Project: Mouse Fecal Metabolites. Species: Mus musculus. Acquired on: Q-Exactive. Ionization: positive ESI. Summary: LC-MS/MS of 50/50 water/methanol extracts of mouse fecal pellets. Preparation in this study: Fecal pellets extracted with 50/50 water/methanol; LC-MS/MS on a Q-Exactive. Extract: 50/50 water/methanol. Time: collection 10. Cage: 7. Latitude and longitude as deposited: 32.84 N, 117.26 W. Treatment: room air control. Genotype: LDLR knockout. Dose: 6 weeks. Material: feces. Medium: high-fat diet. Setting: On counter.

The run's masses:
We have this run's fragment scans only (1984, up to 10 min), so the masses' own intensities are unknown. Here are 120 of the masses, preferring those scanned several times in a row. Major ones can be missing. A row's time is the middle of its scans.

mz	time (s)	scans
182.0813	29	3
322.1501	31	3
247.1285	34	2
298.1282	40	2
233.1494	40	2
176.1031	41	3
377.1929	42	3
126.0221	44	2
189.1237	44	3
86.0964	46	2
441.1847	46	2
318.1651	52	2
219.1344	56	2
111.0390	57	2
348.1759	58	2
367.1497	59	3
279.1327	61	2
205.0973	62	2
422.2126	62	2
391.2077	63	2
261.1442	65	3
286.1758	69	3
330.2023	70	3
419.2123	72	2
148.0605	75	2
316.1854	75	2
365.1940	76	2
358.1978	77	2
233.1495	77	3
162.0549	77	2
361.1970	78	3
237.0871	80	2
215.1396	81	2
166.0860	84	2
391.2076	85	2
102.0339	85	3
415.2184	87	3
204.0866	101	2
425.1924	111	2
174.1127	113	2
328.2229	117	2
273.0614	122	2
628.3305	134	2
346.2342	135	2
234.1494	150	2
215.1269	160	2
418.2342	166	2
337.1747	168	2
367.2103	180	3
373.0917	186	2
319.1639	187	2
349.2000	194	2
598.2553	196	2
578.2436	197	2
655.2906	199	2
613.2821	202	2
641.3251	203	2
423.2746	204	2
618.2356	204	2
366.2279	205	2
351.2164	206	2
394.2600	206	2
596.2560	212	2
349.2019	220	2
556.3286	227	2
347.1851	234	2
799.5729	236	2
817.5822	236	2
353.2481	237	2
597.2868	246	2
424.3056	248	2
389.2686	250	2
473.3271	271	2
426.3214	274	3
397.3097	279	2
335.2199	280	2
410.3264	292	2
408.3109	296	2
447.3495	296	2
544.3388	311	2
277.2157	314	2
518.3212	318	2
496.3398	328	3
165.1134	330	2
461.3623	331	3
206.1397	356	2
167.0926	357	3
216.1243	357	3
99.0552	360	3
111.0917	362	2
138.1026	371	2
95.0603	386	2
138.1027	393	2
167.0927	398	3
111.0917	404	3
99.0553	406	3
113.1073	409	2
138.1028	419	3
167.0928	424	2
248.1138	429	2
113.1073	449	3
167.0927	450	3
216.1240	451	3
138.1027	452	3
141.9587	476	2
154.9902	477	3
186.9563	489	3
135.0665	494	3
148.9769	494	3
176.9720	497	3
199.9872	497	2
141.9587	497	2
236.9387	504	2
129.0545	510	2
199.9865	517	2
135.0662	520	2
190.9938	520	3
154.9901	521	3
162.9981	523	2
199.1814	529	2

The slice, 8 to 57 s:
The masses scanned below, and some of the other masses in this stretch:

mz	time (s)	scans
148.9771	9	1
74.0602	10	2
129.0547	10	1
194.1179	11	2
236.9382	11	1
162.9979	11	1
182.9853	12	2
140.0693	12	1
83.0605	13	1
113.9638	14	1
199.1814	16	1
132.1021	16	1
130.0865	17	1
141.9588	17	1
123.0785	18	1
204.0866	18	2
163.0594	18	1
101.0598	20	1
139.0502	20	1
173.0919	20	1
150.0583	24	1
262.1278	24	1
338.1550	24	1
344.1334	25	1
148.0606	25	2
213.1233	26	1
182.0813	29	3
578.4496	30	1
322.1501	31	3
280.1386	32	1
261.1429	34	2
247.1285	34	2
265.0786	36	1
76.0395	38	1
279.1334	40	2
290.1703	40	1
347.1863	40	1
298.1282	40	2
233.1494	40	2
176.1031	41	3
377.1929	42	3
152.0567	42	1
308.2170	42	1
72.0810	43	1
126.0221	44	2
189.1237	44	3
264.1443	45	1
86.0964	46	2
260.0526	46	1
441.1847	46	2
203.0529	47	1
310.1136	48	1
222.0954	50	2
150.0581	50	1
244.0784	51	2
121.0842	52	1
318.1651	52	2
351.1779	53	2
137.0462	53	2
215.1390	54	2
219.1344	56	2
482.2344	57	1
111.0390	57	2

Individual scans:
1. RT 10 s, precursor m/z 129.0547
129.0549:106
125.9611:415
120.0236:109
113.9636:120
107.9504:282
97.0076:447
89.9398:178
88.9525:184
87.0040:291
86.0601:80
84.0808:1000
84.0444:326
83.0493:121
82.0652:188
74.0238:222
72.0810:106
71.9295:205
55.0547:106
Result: Mass differences fit CH2O2 to 83.0493, C2H2O3 to 55.0547. Fragments with one fitting formula: 84.0444 C4H6NO+, 74.0238 C2H4NO2+, 55.0547 C4H7+. Possible markers: 84.0444 (glutamate or glutamine fragment).

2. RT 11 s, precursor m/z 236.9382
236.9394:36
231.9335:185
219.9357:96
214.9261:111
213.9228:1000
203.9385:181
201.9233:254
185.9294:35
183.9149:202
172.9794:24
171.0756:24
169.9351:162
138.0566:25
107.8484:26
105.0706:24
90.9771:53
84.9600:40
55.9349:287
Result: Likely inorganic or metal-containing ion. (p = 0.80)

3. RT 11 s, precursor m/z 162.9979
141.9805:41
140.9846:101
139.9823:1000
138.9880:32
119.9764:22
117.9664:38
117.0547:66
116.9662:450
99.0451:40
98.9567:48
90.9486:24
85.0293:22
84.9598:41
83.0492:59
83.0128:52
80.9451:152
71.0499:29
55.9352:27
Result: Likely inorganic or metal-containing ion. (p = 0.80)

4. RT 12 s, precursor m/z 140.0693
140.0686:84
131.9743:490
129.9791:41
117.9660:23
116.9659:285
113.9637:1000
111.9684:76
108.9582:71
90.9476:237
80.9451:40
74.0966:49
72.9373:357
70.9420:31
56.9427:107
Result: Likely inorganic or metal-containing ion. (p = 0.80)

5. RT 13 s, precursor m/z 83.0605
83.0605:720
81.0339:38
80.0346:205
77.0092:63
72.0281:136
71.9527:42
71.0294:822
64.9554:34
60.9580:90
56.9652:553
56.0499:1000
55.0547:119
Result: The ion is C4H7N2+. This scan alone may not settle the call.

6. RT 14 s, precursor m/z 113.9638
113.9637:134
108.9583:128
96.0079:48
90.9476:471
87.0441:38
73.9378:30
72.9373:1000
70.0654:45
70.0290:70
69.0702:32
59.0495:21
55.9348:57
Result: Reads as iron adduct ion (FeC2H4NO+). (p = 0.97)

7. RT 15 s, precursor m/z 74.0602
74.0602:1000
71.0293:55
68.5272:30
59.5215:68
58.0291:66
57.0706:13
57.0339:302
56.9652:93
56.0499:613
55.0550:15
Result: Ion C3H8NO+, likely [M+H]+ of C3H7NO; structure open. (p = 0.99).
Assigned peaks:
74.0602: C3H8NO+ (precursor)
58.0291: C2H4NO+ (loss of CH4)
57.0339: C3H5O+ (loss of NH3)
56.0499: C3H6N+ (loss of H2O)
Possible structures for C3H7NO [M+H]+ (probability):
Aminoacetone, CC(=O)CN (27%)
Propanamide, CCC(N)=O (4%)
3-Aminopropanal, NCCC=O (3%)
none of these (66%)

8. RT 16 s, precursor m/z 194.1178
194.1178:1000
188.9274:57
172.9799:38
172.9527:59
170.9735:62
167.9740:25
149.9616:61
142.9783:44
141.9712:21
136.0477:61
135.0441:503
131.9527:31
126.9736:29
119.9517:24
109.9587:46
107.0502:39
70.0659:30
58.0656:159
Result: Tentative composition C11H16NO2+. (p = 0.66).
Assigned peaks:
194.1178: C11H16NO2+ (precursor)
135.0441: C8H7O2+ (loss of C3H9N)
107.0502: C7H7O+ (loss of C4H9NO)
70.0659: C4H8N+
58.0656: C3H8N+
Possible structures for C11H16NO2 [M]+ (probability):
(3-carboxyphenyl)methyl-trimethylazanium, C[N+](C)(C)Cc1cccc(C(=O)O)c1 (31%)
(4-carboxyphenyl)methyl-trimethylazanium, C[N+](C)(C)Cc1ccc(C(=O)O)cc1 (5%)
none of these (64%)

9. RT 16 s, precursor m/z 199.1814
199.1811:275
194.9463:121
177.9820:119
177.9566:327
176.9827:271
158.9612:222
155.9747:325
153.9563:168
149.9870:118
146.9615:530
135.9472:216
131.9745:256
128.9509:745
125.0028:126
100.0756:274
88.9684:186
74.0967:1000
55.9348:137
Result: Tentative composition C11H23N2O+. This scan alone may not settle the call. Some main peaks are unassigned, so the spectrum may be mixed.

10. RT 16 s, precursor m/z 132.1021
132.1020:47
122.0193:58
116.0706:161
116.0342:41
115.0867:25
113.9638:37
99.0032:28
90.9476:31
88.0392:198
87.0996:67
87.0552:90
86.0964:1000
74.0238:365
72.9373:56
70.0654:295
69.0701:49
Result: [M+H]+ of C6H13NO2; a weak lead is Leucine, CC(C)CC(N)C(=O)O or something close to it. (p = 0.65).
Assigned peaks:
132.1020: C6H14NO2+ (precursor)
116.0706: C5H10NO2+ (loss of CH4)
88.0392: C3H6NO2+ (loss of C3H8)
86.0964: C5H12N+ (loss of CH2O2)
74.0238: C2H4NO2+ (loss of C4H10)
70.0654: C4H8N+ (loss of C2H6O2)
69.0701: C5H9+ (loss of CH5NO2)

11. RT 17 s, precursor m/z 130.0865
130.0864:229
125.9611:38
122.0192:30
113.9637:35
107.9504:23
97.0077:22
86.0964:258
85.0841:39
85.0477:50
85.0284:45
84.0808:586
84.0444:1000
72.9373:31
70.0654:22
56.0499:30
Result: [M+H]+ of C6H11NO2; best candidate, uncertain: Pipecolic acid, O=C(O)C1CCCCN1. (p = 0.67).
Assigned peaks:
130.0864: C6H12NO2+ (precursor)
86.0964: C5H12N+ (loss of CO2)
85.0284: C4H5O2+ (loss of C2H7N)
84.0808: C5H10N+ (loss of CH2O2)
84.0444: C4H6NO+ (loss of C2H6O)
Possible structures for C6H11NO2 [M+H]+ (probability):
Pipecolic acid, O=C(O)C1CCCCN1 (67%)
none of these (33%)

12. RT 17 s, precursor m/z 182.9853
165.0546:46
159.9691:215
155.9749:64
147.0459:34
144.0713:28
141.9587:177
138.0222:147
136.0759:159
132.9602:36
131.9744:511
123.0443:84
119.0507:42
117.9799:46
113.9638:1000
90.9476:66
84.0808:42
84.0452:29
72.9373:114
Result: Likely inorganic or metal-containing ion. (p = 0.80)

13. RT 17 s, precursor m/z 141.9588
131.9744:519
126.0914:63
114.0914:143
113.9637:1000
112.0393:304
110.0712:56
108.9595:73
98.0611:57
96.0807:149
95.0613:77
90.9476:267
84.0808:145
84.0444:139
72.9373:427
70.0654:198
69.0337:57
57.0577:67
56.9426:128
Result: Reads as iron adduct ion (FeC3H4NO2+). (p = 0.97)

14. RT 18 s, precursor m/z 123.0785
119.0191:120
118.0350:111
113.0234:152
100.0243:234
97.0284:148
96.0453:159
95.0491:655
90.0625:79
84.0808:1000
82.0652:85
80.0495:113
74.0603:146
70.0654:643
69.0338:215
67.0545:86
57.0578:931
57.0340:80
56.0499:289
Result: Fragments with one fitting formula: 82.0652 C5H8N+, 80.0495 C5H6N+, 74.0603 C3H8NO+, 70.0654 C4H8N+, 67.0545 C5H7+, 57.0340 C3H5O+, 56.0499 C3H6N+. Possible markers: 70.0654 (proline immonium).

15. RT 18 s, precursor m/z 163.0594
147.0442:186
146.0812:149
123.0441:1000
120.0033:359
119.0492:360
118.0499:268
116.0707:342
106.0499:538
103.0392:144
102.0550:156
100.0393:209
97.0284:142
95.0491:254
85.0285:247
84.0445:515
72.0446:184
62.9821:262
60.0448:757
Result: Mass differences fit C2H4O2 to 103.0392. Fragments with one fitting formula: 118.0499 C4H8NO3+, 106.0499 C3H8NO3+, 103.0392 C4H7O3+, 102.0550 C4H8NO2+, 100.0393 C4H6NO2+, 85.0285 C4H5O2+, 84.0445 C4H6NO+, 72.0446 C3H6NO+, 60.0448 C2H6NO+. Possible markers: 84.0445 (glutamate or glutamine fragment).

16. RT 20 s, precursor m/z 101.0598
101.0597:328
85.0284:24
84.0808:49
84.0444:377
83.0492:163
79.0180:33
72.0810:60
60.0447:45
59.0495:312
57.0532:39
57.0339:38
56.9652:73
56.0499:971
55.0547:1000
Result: Ion C5H9O2+, likely [M+H]+ of C5H8O2; structure open. (p = 0.98).
Assigned peaks:
101.0597: C5H9O2+ (precursor)
83.0492: C5H7O+ (loss of H2O)
59.0495: C3H7O+ (loss of C2H2O)
55.0547: C4H7+ (loss of CH2O2)
Possible structures for C5H8O2 [M+H]+ (probability):
5-valerolactone, O=C1CCCCO1 (49%)
4-pentenoic acid, C=CCCC(=O)O (5%)
Gamma-Valerolactone, CC1CCC(=O)O1 (5%)
Glutaraldehyde, O=CCCCC=O (3%)
none of these (38%)

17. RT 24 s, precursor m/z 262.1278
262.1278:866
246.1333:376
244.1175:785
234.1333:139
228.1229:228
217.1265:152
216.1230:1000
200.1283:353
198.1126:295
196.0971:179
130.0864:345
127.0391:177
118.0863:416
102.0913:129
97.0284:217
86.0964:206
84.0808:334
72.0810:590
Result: The ion is C11H20NO6+. (p = 0.99). Class: Carboxylic acids and derivatives.
Assigned peaks:
262.1278: C11H20NO6+ (precursor)
244.1175: C11H18NO5+ (loss of H2O)
234.1333: C10H20NO5+ (loss of CO)
216.1230: C10H18NO4+ (loss of CH2O2)
200.1283: C10H18NO3+ (loss of CH2O3)
198.1126: C10H16NO3+ (loss of CH2O2 + H2O)
196.0971: C10H14NO3+
130.0864: C6H12NO2+
127.0391: C6H7O3+
118.0863: C5H12NO2+
102.0913: C5H12NO+
97.0284: C5H5O2+
86.0964: C5H12N+
84.0808: C5H10N+
72.0810: C4H10N+

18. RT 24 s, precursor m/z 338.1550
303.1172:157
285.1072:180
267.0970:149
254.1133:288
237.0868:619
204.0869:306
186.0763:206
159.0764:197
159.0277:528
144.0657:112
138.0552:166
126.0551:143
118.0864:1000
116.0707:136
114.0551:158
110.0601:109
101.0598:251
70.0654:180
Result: Ion C12H24N3O8+, likely [M+H]+ of C12H23N3O8; structure open. This scan alone may not settle the call. (p = 0.71).
Assigned peaks:
303.1172: C12H19N2O7+ (loss of H2O + NH3)
285.1072: C12H17N2O6+ (loss of 2 H2O + NH3)
267.0970: C12H15N2O5+
254.1133: C11H16N3O4+
237.0868: C11H13N2O4+
204.0869: C8H14NO5+
186.0763: C8H12NO4+
159.0764: C6H11N2O3+
144.0657: C6H10NO3+
138.0552: C7H8NO2+
126.0551: C6H8NO2+
118.0864: C5H12NO2+
116.0707: C5H10NO2+
114.0551: C5H8NO2+
110.0601: C6H8NO+
101.0598: C5H9O2+
70.0654: C4H8N+

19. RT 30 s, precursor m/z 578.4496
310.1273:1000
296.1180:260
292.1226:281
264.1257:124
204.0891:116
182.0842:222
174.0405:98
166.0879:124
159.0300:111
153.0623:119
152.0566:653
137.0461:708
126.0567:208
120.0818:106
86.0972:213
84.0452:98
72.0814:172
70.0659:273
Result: Fragments with one fitting formula: 120.0818 C8H10N+, 86.0972 C5H12N+, 84.0452 C4H6NO+, 72.0814 C4H10N+, 70.0659 C4H8N+. Possible markers: 86.0972 (leucine or isoleucine immonium), 70.0659 (proline immonium).

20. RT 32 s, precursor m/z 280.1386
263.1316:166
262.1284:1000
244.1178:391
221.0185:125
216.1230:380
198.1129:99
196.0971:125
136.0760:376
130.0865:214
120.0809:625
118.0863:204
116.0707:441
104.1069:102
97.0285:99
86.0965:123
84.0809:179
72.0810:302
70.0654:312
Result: Ion C11H22NO7+, likely [M+H]+ of C11H21NO7; structure open. (p = 0.97).
Assigned peaks:
262.1284: C11H20NO6+ (loss of H2O)
244.1178: C11H18NO5+ (loss of 2 H2O)
216.1230: C10H18NO4+ (loss of CH2O2 + H2O)
198.1129: C10H16NO3+
196.0971: C10H14NO3+
136.0760: C8H10NO+
130.0865: C6H12NO2+
120.0809: C8H10N+
118.0863: C5H12NO2+
116.0707: C5H10NO2+
104.1069: C5H14NO+
97.0285: C5H5O2+
86.0965: C5H12N+
84.0809: C5H10N+
72.0810: C4H10N+
70.0654: C4H8N+
Possible structures for C11H21NO7 [M+H]+ (probability):
CC(C)C(NCC(=O)C(O)C(O)C(O)CO)C(=O)O (13%)
CC(C)C(N)C(=O)OCC(=O)C(O)C(O)C(O)CO (7%)
N-(1-Deoxy-1-fructosyl)valine, CC(C)C(NCC1(O)OC(CO)C(O)C1O)C(=O)O (5%)
N-(1-deoxy-fructopyranos-1-yl)-valine betaine, CC(C)C(NCC1(O)OCC(O)C(O)C1O)C(=O)O (3%)
CC(C)C(N)C(=O)OCC1(O)OC(CO)C(O)C1O (3%)
none of these (69%)

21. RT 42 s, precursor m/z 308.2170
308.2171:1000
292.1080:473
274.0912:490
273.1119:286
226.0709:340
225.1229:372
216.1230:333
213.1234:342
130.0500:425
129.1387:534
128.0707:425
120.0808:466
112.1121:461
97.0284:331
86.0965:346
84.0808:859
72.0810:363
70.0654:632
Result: Tentative composition C13H30N3O5+. (p = 0.52).
Assigned peaks:
308.2171: C13H30N3O5+ (precursor)
216.1230: C10H18NO4+
213.1234: C10H17N2O3+
130.0500: C5H8NO3+
129.1387: C7H17N2+
128.0707: C6H10NO2+
120.0808: C8H10N+
112.1121: C7H14N+
97.0284: C5H5O2+
86.0965: C5H12N+
84.0808: C5H10N+
72.0810: C4H10N+
70.0654: C4H8N+
Possible structures for C13H29N3O5 [M+H]+ (probability):
NCCCNCCCCNCC(=O)C(O)C(O)C(O)CO (in silico) (12%)
none of these (88%)

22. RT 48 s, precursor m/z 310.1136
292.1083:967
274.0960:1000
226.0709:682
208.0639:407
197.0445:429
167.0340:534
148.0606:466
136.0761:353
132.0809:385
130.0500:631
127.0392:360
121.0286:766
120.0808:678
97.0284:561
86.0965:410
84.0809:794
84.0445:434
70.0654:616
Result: Tentative composition C11H20NO9+. (p = 0.66).
Assigned peaks:
226.0709: C10H12NO5+
197.0445: C9H9O5+
167.0340: C8H7O4+
148.0606: C5H10NO4+
136.0761: C8H10NO+
132.0809: C9H10N+
130.0500: C5H8NO3+
127.0392: C6H7O3+
121.0286: C7H5O2+
120.0808: C8H10N+
97.0284: C5H5O2+
86.0965: C5H12N+
84.0809: C5H10N+
84.0445: C4H6NO+
70.0654: C4H8N+
Possible structures for C11H19NO9 [M+H]+ (probability):
N-acetylneuraminate, CC(=O)NC1C(O)CC(O)(C(=O)O)OC1C(O)C(O)CO (28%)
CC(=O)NC(C(O)C(O)CO)C1OC(O)(C(=O)O)CC1O (3%)
none of these (69%)

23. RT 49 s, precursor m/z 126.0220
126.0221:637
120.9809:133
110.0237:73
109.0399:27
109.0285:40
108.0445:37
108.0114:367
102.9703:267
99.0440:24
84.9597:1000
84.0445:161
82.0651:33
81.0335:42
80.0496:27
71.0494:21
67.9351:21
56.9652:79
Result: The ion is C2H8NO3S+. Some main peaks are unassigned, so the spectrum may be mixed.

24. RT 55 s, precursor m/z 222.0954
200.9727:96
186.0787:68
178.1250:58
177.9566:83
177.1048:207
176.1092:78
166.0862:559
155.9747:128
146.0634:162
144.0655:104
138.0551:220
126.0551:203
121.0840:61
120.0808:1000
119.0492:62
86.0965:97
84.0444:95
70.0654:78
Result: The ion is C8H16NO6+.

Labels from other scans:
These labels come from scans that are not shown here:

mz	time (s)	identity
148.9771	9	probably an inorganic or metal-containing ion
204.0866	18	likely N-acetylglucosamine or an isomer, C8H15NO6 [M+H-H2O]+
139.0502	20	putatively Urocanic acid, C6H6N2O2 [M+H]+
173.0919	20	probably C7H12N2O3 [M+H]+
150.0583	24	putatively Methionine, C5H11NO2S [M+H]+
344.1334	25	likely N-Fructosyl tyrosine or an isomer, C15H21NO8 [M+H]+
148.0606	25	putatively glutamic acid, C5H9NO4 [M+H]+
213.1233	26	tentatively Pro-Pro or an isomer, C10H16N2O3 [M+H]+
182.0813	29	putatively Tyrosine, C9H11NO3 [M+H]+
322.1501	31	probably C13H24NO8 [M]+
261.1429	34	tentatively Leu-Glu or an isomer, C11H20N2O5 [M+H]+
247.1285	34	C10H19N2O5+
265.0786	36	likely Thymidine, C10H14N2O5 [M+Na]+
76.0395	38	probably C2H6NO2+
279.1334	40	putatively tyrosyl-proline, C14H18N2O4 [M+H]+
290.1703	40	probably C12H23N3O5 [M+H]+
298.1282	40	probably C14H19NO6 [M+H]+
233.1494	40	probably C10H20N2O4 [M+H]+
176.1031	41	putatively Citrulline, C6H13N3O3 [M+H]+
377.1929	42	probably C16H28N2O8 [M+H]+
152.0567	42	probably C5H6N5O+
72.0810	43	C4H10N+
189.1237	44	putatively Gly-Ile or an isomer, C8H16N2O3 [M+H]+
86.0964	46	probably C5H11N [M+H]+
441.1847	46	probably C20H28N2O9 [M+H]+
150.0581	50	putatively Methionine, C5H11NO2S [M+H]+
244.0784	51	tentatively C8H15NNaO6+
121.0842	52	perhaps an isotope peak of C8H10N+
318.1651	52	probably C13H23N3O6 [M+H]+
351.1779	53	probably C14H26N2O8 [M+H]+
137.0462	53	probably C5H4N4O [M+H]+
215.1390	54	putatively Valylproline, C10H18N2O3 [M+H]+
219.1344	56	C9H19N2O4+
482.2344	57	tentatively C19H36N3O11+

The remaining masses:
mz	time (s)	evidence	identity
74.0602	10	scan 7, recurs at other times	probably C3H7NO [M+H]+ (perhaps background, or a peak's tail)
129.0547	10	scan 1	unlabelled
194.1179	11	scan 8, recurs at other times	tentatively C11H16NO2+ (perhaps background, or a peak's tail)
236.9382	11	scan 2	probably an inorganic or metal-containing ion
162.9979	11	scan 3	probably an inorganic or metal-containing ion
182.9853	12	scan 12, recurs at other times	probably an inorganic or metal-containing ion (perhaps background, or a peak's tail)
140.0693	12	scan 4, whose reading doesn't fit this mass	unlabelled
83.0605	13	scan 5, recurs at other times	probably C4H7N2+ (perhaps background, or a peak's tail)
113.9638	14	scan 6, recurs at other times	probably an iron adduct ion (perhaps background, or a peak's tail)
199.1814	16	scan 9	tentatively C11H23N2O+ (the spectrum may be mixed)
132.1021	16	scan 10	tentatively Leucine or an isomer, C6H13NO2 [M+H]+
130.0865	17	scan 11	tentatively Pipecolic acid, C6H11NO2 [M+H]+
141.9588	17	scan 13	probably an iron adduct ion
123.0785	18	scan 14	unlabelled
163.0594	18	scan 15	unlabelled
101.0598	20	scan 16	probably C5H8O2 [M+H]+
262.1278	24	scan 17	C11H20NO6+
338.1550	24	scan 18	probably C12H23N3O8 [M+H]+
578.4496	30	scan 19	unlabelled
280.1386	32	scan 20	probably C11H21NO7 [M+H]+
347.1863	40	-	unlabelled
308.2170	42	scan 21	tentatively C13H30N3O5+
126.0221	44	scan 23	probably C2H8NO3S+ (the spectrum may be mixed)
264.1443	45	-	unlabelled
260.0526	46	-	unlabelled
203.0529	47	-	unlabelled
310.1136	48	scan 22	tentatively C11H20NO9+
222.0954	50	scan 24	probably C8H16NO6+
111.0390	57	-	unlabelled